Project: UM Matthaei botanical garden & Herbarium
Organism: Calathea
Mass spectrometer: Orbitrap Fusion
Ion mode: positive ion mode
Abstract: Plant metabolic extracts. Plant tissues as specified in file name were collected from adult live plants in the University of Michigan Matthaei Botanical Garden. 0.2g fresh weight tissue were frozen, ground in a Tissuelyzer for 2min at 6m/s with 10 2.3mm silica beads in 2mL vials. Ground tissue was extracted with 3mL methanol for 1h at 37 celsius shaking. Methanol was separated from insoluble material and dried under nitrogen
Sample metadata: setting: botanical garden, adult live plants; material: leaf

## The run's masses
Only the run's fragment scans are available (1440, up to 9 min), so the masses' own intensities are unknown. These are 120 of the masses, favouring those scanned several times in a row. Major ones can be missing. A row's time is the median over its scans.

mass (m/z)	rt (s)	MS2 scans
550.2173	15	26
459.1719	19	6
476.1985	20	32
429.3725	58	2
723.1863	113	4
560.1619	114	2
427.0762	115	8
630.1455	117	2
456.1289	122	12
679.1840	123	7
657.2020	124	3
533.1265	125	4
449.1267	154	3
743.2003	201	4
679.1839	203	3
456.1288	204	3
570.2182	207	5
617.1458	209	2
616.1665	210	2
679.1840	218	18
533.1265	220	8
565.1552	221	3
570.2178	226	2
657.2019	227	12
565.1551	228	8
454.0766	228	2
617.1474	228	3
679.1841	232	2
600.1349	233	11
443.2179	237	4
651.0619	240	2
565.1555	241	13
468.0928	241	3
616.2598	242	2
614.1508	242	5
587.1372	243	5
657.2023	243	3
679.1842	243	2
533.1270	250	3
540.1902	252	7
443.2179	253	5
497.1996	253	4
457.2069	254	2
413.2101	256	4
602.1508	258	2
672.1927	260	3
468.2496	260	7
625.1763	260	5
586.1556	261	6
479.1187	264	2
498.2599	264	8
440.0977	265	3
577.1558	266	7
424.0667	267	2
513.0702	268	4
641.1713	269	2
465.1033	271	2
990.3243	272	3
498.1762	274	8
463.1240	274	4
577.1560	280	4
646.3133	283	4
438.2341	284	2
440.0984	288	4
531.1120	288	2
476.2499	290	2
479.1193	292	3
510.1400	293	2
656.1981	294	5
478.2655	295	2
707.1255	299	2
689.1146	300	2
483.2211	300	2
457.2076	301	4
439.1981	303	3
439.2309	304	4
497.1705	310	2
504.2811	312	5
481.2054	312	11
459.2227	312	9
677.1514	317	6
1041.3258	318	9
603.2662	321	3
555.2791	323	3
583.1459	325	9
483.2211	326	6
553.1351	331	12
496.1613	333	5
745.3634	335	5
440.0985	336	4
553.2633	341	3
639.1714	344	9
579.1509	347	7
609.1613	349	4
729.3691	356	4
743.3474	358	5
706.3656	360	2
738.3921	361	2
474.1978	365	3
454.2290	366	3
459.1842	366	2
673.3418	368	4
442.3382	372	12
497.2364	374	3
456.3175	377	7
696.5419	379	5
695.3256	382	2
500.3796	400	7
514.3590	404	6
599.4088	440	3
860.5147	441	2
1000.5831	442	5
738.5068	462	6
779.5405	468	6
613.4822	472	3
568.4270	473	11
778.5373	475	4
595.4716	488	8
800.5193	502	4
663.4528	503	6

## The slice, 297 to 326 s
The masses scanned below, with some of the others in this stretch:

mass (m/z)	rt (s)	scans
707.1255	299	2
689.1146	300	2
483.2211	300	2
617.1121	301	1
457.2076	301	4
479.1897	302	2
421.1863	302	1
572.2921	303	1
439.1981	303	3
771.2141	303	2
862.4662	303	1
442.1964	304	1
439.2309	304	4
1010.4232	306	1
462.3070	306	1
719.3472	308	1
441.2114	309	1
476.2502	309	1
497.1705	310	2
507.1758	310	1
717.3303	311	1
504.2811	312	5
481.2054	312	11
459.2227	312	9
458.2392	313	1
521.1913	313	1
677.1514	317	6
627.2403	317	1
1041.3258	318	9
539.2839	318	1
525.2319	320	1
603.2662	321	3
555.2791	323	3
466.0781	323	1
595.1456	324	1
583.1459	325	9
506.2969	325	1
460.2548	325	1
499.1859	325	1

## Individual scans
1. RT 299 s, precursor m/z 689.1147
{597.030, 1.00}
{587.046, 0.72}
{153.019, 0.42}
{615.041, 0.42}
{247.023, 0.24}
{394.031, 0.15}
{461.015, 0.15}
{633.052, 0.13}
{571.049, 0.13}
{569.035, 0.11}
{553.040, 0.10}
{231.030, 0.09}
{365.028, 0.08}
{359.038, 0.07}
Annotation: Best ion formula, uncertain: C34H25O16+.
Peaks:
  153.019: C7H5O4+
  231.030: C12H7O5+
  247.023: C12H7O6+
  359.038: C17H11O9+
  571.049: C29H15O13+
  587.046: C29H15O14+
  633.052: C30H17O16+ loss of C4H8

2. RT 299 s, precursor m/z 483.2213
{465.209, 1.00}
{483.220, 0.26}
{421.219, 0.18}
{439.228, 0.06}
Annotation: Likely formula C22H36O10 ([M+Na]+, ion C22H36NaO10+).
Peaks:
  421.219: C21H34NaO7+ loss of CH2O3
  439.228: C21H36NaO8+ loss of CO2
  465.209: C22H34NaO9+ loss of H2O
  483.220: precursor

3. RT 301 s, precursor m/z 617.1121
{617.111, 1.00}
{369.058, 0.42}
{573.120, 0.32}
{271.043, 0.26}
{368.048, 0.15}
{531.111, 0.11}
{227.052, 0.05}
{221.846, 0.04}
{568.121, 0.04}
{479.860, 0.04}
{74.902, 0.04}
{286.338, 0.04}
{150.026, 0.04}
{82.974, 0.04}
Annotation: Likely formula C26H26O16 ([M+Na]+, ion C26H26NaO16+). Class: Flavonoids.
Candidates for C26H26O16 [M+Na]+, with the chance of each:
  COc1cc(-c2oc3cc(O)cc(O)c3c(=O)c2OC2OC(COC(=O)CC(=O)O)C(O)C(O)C2O)cc(OC)c1O (in silico), p=0.14
  none of these, p=0.86
Peaks:
  82.974: CNaO3+
  227.052: C8H12NaO6+
  271.043: C9H12NaO8+
  369.058: C17H14NaO8+
  531.111: C23H24NaO13+ loss of C3H2O3
  573.120: C25H26NaO14+ loss of CO2
  617.111: precursor

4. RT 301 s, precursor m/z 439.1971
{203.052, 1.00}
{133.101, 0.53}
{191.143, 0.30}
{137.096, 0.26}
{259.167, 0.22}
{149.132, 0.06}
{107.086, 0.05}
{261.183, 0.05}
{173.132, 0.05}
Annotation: Ion formula C22H31O9+; adduct and structure open. This scan alone may not settle the call.

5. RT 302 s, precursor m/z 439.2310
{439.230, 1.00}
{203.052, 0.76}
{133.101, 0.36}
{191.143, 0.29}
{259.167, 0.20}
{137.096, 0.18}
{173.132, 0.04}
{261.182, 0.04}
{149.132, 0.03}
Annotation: Likely formula C21H36O8 ([M+Na]+, ion C21H36NaO8+).
Peaks:
  133.101: C10H13+
  137.096: C9H13O+
  149.132: C11H17+
  173.132: C13H17+
  191.143: C13H19O+
  203.052: C6H12NaO6+
  259.167: C15H24NaO2+
  261.182: C15H26NaO2+
  439.230: precursor

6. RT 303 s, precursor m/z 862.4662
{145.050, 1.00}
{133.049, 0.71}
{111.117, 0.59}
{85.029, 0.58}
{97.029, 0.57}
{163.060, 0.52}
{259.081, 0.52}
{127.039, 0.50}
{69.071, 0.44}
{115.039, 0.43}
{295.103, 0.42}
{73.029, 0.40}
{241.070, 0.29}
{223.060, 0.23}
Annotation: Best ion formula, uncertain: C38H72NO20+.
Peaks:
  69.071: C5H9+
  73.029: C3H5O2+
  85.029: C4H5O2+
  97.029: C5H5O2+
  111.117: C8H15+
  115.039: C5H7O3+
  127.039: C6H7O3+
  133.049: C5H9O4+
  145.050: C6H9O4+
  163.060: C6H11O5+
  223.060: C11H11O5+
  241.070: C11H13O6+
  259.081: C11H15O7+
  295.103: C11H19O9+

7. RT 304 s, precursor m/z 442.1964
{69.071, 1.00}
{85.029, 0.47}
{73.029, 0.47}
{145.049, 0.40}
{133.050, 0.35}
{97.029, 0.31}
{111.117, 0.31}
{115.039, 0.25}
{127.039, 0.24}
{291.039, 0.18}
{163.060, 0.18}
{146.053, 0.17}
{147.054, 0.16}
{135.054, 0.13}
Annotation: Best ion formula, uncertain: C23H28N3O6+. This scan alone may not settle the call.
Peaks:
  69.071: C5H9+
  73.029: C3H5O2+
  85.029: C4H5O2+
  97.029: C5H5O2+
  111.117: C8H15+
  115.039: C5H7O3+
  127.039: C6H7O3+
  133.050: C5H9O4+
  145.049: C6H9O4+
  163.060: C6H11O5+

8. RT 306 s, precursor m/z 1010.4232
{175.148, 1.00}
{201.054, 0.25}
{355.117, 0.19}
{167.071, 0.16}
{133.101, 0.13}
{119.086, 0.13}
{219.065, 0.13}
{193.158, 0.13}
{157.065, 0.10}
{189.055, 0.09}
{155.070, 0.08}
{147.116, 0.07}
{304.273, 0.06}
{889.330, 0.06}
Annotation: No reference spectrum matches. No formula scored well. By mass alone: 147.116 C11H15+, 133.101 C10H13+, 119.086 C9H11+.

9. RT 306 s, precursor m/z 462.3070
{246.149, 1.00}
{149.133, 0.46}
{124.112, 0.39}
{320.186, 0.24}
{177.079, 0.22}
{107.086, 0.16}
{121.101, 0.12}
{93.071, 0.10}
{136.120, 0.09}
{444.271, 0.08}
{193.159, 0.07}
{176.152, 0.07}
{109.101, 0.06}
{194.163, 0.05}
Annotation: Best ion formula, uncertain: C23H44NO8+. This scan alone may not settle the call.
Peaks:
  93.071: C7H9+
  107.086: C8H11+
  109.101: C8H13+
  121.101: C9H13+
  149.133: C11H17+
  177.079: C10H11NO2+•
  193.159: C13H21O+
  246.149: C15H20NO2+

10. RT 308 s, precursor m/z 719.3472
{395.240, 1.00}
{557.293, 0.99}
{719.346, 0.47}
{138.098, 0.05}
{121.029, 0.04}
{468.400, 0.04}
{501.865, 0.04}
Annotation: Best ion formula, uncertain: C32H56NaO16+.
Peaks:
  121.029: C7H5O2+
  395.240: C20H36NaO6+
  557.293: C26H46NaO11+
  719.346: precursor

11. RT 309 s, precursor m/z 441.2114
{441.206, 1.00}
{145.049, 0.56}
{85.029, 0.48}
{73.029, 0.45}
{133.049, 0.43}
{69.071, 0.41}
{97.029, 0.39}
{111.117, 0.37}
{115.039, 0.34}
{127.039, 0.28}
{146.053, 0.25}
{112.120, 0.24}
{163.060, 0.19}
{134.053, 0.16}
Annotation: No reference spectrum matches. No formula scored well. By mass alone: 115.039 C5H7O3+, 111.117 C8H15+, 97.029 C5H5O2+, 85.029 C4H5O2+, 73.029 C3H5O2+, 69.071 C5H9+.

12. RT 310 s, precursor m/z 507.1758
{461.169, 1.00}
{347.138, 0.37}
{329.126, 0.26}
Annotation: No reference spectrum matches. Candidate ion formulas, none certain: C27H27N2O8+ 0.43. Losses from the precursor: CH2O2 to 461.169.

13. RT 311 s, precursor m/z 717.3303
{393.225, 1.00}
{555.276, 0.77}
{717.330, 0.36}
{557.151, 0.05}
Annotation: Best ion formula, uncertain: C32H54NaO16+.
Peaks:
  393.225: C20H34NaO6+
  555.276: C26H44NaO11+
  717.330: precursor

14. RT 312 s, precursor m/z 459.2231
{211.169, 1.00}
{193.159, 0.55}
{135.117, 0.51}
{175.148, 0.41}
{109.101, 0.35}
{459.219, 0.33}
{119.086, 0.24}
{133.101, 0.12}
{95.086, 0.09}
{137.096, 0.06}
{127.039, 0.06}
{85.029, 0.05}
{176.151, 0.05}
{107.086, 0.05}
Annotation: [M+H]+ of C22H34O10; a weak lead is CC1=CC(=O)CC(C)(C)C1CCC(C)OC1OC(COC(=O)CC(=O)O)C(O)C(O)C1O or something close to it. Class: Fatty Acyls.
Peaks:
  85.029: C4H5O2+
  95.086: C7H11+
  107.086: C8H11+
  109.101: C8H13+
  119.086: C9H11+
  127.039: C6H7O3+
  133.101: C10H13+
  135.117: C10H15+
  137.096: C9H13O+
  175.148: C13H19+
  193.159: C13H21O+
  211.169: C13H23O2+
  459.219: precursor

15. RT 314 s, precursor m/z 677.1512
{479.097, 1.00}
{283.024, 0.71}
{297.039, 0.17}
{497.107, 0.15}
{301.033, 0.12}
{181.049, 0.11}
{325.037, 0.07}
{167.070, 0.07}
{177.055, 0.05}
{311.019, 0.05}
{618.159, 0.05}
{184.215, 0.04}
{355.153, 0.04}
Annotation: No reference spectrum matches. Candidate ion formulas, none certain: C34H29O15+ 0.73. The first would be C34H28O15 as [M+H]+. Under C34H29O15+: fragments: 497.107 C25H21O11+, 479.097 C25H19O10+, 325.037 C17H9O7+, 301.033 C15H9O7+, 297.039 C16H9O6+, 181.049 C9H9O4+, 177.055 C10H9O3+, 167.070 C9H11O3+.

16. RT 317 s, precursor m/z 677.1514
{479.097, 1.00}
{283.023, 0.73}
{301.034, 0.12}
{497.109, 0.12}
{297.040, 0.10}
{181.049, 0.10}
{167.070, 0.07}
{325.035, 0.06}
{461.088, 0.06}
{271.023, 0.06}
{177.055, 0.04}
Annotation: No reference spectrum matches. Candidate ion formulas, none certain: C34H29O15+ 0.74. The first would be C34H28O15 as [M+H]+. Under C34H29O15+: fragments: 497.109 C25H21O11+, 479.097 C25H19O10+, 461.088 C25H17O9+, 325.035 C17H9O7+, 301.034 C15H9O7+, 297.040 C16H9O6+, 181.049 C9H9O4+, 177.055 C10H9O3+, 167.070 C9H11O3+.

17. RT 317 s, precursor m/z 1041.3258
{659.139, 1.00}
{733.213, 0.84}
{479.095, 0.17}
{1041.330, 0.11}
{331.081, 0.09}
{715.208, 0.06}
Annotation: Best ion formula, uncertain: C50H57O24+. Another ion of the same compound would help confirm this.
Peaks:
  331.081: C17H15O7+
  659.139: C34H27O14+
  733.213: C38H37O15+
  1041.330: precursor

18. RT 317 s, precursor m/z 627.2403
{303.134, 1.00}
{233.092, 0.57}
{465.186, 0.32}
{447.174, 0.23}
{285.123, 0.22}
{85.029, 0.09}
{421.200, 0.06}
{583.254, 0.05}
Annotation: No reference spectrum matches. No formula scored well. Losses from the precursor: C6H10O5 to 465.186, C12H20O10 to 303.134. By mass alone: 85.029 C4H5O2+.

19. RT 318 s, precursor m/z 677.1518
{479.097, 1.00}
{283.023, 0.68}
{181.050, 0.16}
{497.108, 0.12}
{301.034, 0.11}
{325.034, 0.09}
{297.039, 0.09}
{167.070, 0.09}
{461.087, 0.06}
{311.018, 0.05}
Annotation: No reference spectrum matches. Candidate ion formulas, none certain: C34H29O15+ 0.68; C22H33N2O22+ 0.11. The first would be C34H28O15 as [M+H]+. Under C34H29O15+: fragments: 497.108 C25H21O11+, 479.097 C25H19O10+, 461.087 C25H17O9+, 325.034 C17H9O7+, 301.034 C15H9O7+, 297.039 C16H9O6+, 181.050 C9H9O4+, 167.070 C9H11O3+.

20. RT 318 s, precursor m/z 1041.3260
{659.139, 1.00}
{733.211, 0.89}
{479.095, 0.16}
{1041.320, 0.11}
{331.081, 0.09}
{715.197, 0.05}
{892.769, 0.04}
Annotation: Best ion formula, uncertain: C50H57O24+. Another ion of the same compound would help confirm this.
Peaks:
  331.081: C17H15O7+
  479.095: C25H19O10+
  659.139: C34H27O14+
  715.197: C27H39O22+
  733.211: C38H37O15+
  1041.320: precursor

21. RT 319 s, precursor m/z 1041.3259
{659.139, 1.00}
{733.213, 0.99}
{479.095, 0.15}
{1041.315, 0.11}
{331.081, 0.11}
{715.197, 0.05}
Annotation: Best ion formula, uncertain: C50H57O24+. Another ion of the same compound would help confirm this.
Peaks:
  331.081: C17H15O7+
  479.095: C25H19O10+
  659.139: C34H27O14+
  715.197: C27H39O22+
  733.213: C38H37O15+
  1041.315: precursor

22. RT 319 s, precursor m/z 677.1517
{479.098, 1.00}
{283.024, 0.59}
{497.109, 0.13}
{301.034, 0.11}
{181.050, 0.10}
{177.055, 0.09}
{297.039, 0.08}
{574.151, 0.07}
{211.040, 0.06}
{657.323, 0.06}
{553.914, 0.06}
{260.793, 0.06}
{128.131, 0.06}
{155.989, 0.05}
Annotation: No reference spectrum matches. Candidate ion formulas, none certain: C34H29O15+ 0.75. The first would be C34H28O15 as [M+H]+. Under C34H29O15+: fragments: 497.109 C25H21O11+, 479.098 C25H19O10+, 301.034 C15H9O7+, 297.039 C16H9O6+, 211.040 C13H7O3+, 181.050 C9H9O4+, 177.055 C10H9O3+.

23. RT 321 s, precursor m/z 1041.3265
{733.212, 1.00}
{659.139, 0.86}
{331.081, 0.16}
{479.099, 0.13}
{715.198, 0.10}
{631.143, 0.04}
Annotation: Best ion formula, uncertain: C50H57O24+. Another ion of the same compound would help confirm this.
Peaks:
  331.081: C17H15O7+
  479.099: C25H19O10+
  631.143: C33H27O13+
  659.139: C34H27O14+
  715.198: C27H39O22+
  733.212: C38H37O15+

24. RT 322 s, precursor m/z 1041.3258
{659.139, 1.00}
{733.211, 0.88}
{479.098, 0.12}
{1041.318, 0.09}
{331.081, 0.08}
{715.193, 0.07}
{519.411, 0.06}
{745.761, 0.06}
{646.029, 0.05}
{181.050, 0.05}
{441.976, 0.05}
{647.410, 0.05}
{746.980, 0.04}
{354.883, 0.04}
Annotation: Best ion formula, uncertain: C50H57O24+. Another ion of the same compound would help confirm this.
Peaks:
  181.050: C9H9O4+
  331.081: C17H15O7+
  479.098: C25H19O10+
  659.139: C34H27O14+
  715.193: C27H39O22+
  733.211: C38H37O15+
  1041.318: precursor

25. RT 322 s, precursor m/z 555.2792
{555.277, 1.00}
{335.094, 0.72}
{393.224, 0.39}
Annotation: Likely formula C26H44O11 ([M+Na]+, ion C26H44NaO11+). This scan alone may not settle the call.
Peaks:
  335.094: C11H20NaO10+
  393.224: C20H34NaO6+
  555.277: precursor

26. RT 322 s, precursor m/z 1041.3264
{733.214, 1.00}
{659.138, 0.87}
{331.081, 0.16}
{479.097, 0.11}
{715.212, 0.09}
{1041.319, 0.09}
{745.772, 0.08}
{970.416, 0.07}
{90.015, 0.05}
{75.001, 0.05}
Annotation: Best ion formula, uncertain: C50H57O24+. Another ion of the same compound would help confirm this.
Peaks:
  331.081: C17H15O7+
  479.097: C25H19O10+
  659.138: C34H27O14+
  733.214: C38H37O15+
  1041.319: precursor

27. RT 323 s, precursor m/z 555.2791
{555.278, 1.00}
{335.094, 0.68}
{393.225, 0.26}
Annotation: Best ion formula, uncertain: C26H44NaO11+.
Peaks:
  335.094: C11H20NaO10+
  393.225: C20H34NaO6+
  555.278: precursor

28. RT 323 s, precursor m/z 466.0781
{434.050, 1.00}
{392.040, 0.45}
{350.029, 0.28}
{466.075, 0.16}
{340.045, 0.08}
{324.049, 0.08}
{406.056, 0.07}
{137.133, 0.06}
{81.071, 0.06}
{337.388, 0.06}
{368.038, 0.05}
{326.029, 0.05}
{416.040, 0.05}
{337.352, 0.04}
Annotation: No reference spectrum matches. Candidate ion formulas, none certain: C23H16NO10+ 0.39. Losses from the precursor: CH4O to 434.050. By mass alone: 137.133 C10H17+, 81.071 C6H9+.

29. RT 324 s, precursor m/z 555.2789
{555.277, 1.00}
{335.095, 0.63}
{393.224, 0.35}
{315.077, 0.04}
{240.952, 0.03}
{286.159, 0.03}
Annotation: Best ion formula, uncertain: C26H44NaO11+.
Peaks:
  335.095: C11H20NaO10+
  393.224: C20H34NaO6+
  555.277: precursor

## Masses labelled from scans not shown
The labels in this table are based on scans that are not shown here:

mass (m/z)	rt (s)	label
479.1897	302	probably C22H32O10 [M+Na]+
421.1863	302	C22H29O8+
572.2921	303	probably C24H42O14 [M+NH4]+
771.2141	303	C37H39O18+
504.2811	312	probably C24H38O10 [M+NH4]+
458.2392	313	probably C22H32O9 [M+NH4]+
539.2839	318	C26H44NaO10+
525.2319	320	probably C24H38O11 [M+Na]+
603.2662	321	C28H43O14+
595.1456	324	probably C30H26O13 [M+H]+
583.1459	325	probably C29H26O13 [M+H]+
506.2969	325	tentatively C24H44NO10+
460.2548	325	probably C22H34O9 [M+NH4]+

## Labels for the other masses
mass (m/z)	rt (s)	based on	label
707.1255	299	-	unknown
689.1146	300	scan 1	tentatively C34H25O16+
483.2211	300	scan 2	probably C22H36O10 [M+Na]+
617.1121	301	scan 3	probably C26H26O16 [M+Na]+
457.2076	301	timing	probably [M+H]+ of the molecule that gives 479.1897 (C22H32O10)
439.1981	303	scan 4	probably C22H31O9+
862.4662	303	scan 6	tentatively C38H72NO20+
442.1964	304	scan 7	tentatively C23H28N3O6+
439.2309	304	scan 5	probably C21H36O8 [M+Na]+
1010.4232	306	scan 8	unknown
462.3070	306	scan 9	tentatively C23H44NO8+
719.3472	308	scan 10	tentatively C32H56NaO16+
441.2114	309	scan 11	unknown
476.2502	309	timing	probably [M+NH4]+ of the molecule that gives 459.2227 (C22H34O10)
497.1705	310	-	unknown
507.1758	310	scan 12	unknown
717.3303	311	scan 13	tentatively C32H54NaO16+
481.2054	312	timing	probably [M+Na]+ of the molecule that gives 459.2227 (C22H34O10)
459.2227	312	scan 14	tentatively CC1=CC(=O)CC(C)(C)C1CCC(C)OC1OC(COC(=O)CC(=O)O)C(O)C(O)C1O or an isomer, C22H34O10 [M+H]+
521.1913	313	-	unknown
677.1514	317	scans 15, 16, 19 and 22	unknown
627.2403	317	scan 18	unknown
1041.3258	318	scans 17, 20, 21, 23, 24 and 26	tentatively C50H57O24+
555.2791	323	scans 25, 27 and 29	probably C26H44O11 [M+Na]+
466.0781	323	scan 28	unknown
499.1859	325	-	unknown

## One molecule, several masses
- At 302 s, 2 masses probably come from one molecule, C22H32O10: 479.1897 [M+Na]+ and 457.2076 [M+H]+.
- At 312 s, 3 masses probably come from one molecule, tentatively CC1=CC(=O)CC(C)(C)C1CCC(C)OC1OC(COC(=O)CC(=O)O)C(O)C(O)C1O or an isomer (C22H34O10): 459.2227 [M+H]+, 481.2054 [M+Na]+ and 476.2502 [M+NH4]+.